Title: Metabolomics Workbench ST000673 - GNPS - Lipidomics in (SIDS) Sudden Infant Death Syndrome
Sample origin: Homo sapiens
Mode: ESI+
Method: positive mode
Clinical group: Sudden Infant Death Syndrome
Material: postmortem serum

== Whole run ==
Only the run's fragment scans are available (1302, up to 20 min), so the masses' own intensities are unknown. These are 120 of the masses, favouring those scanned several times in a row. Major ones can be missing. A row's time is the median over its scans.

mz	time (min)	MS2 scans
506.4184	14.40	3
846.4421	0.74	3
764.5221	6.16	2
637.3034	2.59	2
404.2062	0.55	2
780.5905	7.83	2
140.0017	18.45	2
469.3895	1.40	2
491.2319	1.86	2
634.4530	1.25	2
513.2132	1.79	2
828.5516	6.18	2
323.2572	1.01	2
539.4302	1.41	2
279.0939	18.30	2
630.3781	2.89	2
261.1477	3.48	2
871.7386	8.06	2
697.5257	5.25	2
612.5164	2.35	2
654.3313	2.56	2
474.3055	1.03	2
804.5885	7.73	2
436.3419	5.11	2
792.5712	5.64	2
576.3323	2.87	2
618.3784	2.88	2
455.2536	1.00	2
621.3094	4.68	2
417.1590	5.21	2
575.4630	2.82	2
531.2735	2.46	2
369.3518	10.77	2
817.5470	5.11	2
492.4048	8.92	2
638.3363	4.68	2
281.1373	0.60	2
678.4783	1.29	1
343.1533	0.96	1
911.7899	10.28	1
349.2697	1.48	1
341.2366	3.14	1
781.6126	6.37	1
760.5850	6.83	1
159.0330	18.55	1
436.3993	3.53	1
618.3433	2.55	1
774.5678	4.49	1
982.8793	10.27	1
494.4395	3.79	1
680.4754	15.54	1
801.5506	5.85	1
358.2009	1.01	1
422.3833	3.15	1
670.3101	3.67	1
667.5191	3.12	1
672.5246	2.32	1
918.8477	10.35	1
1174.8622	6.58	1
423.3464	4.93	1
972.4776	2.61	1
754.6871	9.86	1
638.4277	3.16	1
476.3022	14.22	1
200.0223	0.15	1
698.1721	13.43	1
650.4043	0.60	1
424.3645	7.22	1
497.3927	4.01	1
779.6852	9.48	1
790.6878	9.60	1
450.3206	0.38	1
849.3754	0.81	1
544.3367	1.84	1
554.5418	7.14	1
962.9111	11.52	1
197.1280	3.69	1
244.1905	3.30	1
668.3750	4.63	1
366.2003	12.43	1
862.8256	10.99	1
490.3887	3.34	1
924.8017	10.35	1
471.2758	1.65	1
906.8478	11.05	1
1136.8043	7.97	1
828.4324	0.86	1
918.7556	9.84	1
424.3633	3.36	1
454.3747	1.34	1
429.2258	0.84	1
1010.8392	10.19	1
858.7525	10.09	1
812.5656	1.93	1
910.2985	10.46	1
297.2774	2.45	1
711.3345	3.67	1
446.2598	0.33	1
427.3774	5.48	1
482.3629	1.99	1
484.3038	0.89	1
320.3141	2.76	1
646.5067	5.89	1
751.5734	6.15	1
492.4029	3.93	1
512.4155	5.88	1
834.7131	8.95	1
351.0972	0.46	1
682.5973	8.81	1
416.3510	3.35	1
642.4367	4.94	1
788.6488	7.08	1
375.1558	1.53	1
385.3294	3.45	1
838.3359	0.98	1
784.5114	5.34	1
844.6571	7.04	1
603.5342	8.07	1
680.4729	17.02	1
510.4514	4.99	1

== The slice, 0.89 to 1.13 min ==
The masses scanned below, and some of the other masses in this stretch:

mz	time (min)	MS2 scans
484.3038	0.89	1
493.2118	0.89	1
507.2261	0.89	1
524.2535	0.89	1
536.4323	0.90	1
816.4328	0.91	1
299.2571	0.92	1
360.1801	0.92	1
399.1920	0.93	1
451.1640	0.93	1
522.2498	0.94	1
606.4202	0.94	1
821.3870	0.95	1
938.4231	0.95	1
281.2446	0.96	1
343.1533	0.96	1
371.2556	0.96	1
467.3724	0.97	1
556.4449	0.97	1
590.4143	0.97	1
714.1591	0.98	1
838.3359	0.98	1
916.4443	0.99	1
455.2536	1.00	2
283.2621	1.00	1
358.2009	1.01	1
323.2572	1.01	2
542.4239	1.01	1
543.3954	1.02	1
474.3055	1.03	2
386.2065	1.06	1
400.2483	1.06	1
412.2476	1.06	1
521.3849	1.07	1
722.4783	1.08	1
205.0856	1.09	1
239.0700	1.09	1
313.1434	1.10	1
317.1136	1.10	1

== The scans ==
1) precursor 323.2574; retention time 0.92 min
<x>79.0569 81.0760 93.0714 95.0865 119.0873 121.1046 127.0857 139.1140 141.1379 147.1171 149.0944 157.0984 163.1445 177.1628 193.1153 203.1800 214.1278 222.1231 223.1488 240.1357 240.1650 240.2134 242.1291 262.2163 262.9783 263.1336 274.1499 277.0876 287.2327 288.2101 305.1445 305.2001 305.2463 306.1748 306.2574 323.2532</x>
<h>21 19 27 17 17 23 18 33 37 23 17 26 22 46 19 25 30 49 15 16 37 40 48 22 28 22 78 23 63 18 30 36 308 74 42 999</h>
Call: Mass differences fit H2O to 305.2463. Tentative formulas, best first: C20H35O3+ 0.71. The first would be C20H34O3 as [M+H]+. Assuming C20H35O3+: assigned ions: 305.2463 C20H33O2+, 203.1800 C15H23+.

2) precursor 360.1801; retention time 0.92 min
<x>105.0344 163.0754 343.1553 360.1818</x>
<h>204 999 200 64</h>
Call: Mass differences fit NH3 to 343.1553. Tentatively Di(propylene glycol) dibenzoate, CC(COCC(C)OC(=O)c1ccccc1)OC(=O)c1ccccc1 or a related isomer (C20H22O5, [M+NH4]+). Estimated probability 0.58.
Structure candidates for C20H22O5 [M+NH4]+, most likely first: Di(propylene glycol) dibenzoate, CC(COCC(C)OC(=O)c1ccccc1)OC(=O)c1ccccc1: 40%; 3-(3-benzoyloxypropoxy)propyl benzoate, O=C(OCCCOCCCOC(=O)c1ccccc1)c1ccccc1: 8%; 2-(2-benzoyloxypropoxy)propyl benzoate, CC(COC(=O)c1ccccc1)OCC(C)OC(=O)c1ccccc1: 4%; 2-(1-benzoyloxypropan-2-yloxy)propyl benzoate, CC(COC(=O)c1ccccc1)OC(C)COC(=O)c1ccccc1: 3%; other: 45%

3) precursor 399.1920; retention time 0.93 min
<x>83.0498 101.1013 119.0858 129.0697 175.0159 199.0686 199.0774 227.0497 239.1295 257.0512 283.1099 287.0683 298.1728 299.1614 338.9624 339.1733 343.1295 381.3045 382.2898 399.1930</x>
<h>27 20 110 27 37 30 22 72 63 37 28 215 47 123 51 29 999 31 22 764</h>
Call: Mass differences fit C4H8 to 343.1295. Low-mass fragments fit 119.0858 C9H11+.

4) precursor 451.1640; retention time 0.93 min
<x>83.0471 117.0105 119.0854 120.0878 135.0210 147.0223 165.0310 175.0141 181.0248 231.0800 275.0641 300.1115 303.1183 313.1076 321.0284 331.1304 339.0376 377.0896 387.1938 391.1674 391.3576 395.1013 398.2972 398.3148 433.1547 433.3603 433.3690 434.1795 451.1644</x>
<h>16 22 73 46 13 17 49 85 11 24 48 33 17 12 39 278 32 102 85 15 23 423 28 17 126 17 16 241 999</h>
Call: Mass differences fit H2O to 433.1547, C4H8 to 395.1013. Low-mass fragments fit 119.0854 C9H11+.

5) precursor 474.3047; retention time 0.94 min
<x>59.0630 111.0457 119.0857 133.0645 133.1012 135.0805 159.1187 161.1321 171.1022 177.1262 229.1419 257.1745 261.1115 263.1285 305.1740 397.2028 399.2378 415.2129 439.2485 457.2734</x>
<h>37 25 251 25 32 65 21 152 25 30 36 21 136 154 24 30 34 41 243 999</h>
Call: Low-mass fragments fit 161.1321 C12H17+, 119.0857 C9H11+.

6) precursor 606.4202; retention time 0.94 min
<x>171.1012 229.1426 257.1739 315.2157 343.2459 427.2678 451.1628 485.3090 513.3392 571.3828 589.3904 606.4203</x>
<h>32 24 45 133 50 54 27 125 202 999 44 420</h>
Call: Mass differences fit H2O + NH3 to 571.3828. Ion C31H60NO10+, likely [M+NH4]+ of C31H56O10; structure open. Estimated probability 0.74.

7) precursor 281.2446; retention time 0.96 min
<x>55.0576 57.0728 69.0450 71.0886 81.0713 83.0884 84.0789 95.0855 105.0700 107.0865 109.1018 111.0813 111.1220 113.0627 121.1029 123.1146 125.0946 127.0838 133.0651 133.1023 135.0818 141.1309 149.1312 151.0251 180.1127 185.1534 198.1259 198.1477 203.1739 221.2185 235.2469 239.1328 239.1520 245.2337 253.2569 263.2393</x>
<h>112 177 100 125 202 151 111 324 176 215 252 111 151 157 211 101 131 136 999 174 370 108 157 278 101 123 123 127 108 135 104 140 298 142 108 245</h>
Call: Low-mass fragments fit 69.0450 C3H5N2+.

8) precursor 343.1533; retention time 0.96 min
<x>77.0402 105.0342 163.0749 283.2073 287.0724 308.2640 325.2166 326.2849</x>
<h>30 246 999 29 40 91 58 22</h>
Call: Elutes with scan 2, and the two masses fit one molecule, C20H22O5, as [M+NH4]+ there and [M+H]+ here. Going by this scan only: Tentative formulas, best first: C20H23O5+ 0.63.

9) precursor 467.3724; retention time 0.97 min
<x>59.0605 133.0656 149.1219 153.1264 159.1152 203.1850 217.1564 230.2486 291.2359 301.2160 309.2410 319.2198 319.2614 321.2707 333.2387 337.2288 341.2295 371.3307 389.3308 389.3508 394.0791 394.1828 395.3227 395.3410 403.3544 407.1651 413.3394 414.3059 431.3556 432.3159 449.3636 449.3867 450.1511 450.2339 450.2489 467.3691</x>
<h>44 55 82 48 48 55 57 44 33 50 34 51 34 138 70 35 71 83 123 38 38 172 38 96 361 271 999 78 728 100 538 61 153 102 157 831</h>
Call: Mass differences fit H2O to 449.3636, 3 H2O to 413.3394. The ion is C28H51O5+.

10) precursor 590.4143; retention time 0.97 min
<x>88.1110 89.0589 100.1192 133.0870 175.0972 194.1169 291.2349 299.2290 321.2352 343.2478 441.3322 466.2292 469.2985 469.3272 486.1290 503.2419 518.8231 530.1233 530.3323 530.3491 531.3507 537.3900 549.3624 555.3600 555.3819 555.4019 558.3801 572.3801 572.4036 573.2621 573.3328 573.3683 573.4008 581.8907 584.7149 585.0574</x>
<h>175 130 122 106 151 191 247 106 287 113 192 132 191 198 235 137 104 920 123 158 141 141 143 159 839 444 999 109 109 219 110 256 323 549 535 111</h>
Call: Mass differences fit H2O to 572.4036. Low-mass fragments fit 89.0589 C4H9O2+.

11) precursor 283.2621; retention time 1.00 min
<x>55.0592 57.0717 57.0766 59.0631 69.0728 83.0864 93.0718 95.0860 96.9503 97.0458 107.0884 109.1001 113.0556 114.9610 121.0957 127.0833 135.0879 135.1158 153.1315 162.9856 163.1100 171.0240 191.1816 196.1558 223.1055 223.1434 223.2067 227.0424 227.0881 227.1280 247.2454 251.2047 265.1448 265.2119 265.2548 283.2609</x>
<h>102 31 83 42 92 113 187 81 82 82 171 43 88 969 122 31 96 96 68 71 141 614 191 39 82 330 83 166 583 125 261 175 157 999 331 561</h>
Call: Ion formula probably C18H35O2+. Possibly formed in the source. Much of the strong signal is not assigned to this ion.

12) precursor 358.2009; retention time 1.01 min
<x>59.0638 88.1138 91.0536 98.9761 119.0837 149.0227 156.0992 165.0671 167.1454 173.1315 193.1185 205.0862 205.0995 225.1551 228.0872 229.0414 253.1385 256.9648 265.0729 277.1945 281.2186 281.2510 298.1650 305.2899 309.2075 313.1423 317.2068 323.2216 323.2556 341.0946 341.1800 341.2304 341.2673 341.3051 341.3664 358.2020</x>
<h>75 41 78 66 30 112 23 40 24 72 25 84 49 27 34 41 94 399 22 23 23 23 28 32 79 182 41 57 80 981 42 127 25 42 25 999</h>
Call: Mass differences fit C2H7N to 313.1423. Low-mass fragments fit 91.0536 C7H7+.

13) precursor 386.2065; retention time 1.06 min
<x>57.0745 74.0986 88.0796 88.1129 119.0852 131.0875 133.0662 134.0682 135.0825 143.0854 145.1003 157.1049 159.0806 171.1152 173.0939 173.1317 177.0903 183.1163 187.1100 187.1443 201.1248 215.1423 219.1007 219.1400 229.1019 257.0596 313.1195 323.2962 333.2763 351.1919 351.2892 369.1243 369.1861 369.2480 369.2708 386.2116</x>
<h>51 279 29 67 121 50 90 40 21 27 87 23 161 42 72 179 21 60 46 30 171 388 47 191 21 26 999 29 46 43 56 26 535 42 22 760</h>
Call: Low-mass fragments fit 119.0852 C9H11+, 88.1129 C5H14N+.

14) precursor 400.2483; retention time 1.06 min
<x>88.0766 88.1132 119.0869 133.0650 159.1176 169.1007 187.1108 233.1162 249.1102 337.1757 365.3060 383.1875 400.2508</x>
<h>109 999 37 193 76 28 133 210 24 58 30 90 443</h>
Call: Low-mass fragments fit 159.1176 C12H15+, 88.0766 C4H10NO+.

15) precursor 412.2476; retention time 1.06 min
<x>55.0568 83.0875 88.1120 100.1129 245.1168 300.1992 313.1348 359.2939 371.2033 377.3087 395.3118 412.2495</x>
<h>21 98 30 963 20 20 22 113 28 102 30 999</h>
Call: Low-mass fragments fit 100.1129 C6H14N+. Tentative formulas, best first: C25H34NO4+ 0.32.

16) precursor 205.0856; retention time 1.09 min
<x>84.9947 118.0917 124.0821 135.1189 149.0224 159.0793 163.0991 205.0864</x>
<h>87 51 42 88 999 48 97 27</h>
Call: Mass differences fit C4H8 to 149.0224. The ion is C12H13O3+. This scan alone may not settle the call.

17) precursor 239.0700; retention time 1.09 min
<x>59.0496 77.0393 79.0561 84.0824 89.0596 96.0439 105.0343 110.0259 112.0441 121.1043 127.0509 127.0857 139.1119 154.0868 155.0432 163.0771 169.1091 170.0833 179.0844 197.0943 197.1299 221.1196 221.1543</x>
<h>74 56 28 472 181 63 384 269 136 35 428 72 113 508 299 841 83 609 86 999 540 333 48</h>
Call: Low-mass fragments fit 89.0596 C4H9O2+, 77.0393 C6H5+, 59.0496 C3H7O+. Often a marker: 89.0596 (polyethylene glycol unit); isomers are possible.

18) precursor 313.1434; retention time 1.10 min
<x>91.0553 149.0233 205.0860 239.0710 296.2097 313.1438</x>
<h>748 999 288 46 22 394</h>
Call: Likely Benzyl butyl phthalate, CCCCOC(=O)c1ccccc1C(=O)OCc1ccccc1 or a close isomer (C19H20O4, [M+H]+). Estimated probability 0.81. Likely class: Benzene and substituted derivatives.
Structure candidates for C19H20O4 [M+H]+, most likely first: Benzyl butyl phthalate, CCCCOC(=O)c1ccccc1C(=O)OCc1ccccc1: 45%; other: 55%

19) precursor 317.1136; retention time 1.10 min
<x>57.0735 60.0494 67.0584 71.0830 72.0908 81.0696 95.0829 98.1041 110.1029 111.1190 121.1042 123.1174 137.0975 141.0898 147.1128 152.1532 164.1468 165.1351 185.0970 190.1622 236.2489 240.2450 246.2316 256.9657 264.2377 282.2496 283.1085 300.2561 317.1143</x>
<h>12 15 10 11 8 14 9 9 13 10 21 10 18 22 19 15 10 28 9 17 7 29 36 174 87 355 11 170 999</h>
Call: Ion formula probably C16H22KO4+. Another ion of the same compound would help confirm this.

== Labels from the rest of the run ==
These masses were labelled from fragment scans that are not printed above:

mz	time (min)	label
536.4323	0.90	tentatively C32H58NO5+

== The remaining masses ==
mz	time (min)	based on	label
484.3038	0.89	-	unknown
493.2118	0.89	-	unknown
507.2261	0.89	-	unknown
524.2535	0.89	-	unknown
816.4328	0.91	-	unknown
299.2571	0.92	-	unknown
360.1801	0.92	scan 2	tentatively Di(propylene glycol) dibenzoate or an isomer, C20H22O5 [M+NH4]+, usually a lab contaminant
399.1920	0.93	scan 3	unknown
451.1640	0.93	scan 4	unknown
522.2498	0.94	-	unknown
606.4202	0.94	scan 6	probably C31H56O10 [M+NH4]+
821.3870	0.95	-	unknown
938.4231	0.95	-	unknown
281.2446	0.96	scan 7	unknown
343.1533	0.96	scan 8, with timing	probably [M+H]+ of the molecule that gives 360.1801 (tentatively Di(propylene glycol) dibenzoate or an isomer), usually a lab contaminant
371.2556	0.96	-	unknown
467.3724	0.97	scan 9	probably C28H51O5+
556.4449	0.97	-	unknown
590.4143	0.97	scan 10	unknown
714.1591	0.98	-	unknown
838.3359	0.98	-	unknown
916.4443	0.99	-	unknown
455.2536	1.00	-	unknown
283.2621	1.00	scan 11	tentatively C18H35O2+ (the spectrum may be mixed)
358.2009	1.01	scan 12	unknown
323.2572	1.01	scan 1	unknown
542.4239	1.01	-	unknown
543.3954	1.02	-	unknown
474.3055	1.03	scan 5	unknown
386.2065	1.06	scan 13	unknown
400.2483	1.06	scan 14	unknown
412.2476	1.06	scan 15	unknown
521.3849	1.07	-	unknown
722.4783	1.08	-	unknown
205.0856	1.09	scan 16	probably C12H13O3+
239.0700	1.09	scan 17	unknown
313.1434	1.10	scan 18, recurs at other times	likely Benzyl butyl phthalate or an isomer, C19H20O4 [M+H]+, usually a lab contaminant (perhaps background, or a peak's tail)
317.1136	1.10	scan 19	tentatively C16H22KO4+

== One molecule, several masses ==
- At 0.92 min, 2 masses probably come from one molecule, tentatively Di(propylene glycol) dibenzoate or an isomer (C20H22O5), usually a lab contaminant: 360.1801 [M+NH4]+ and 343.1533 [M+H]+.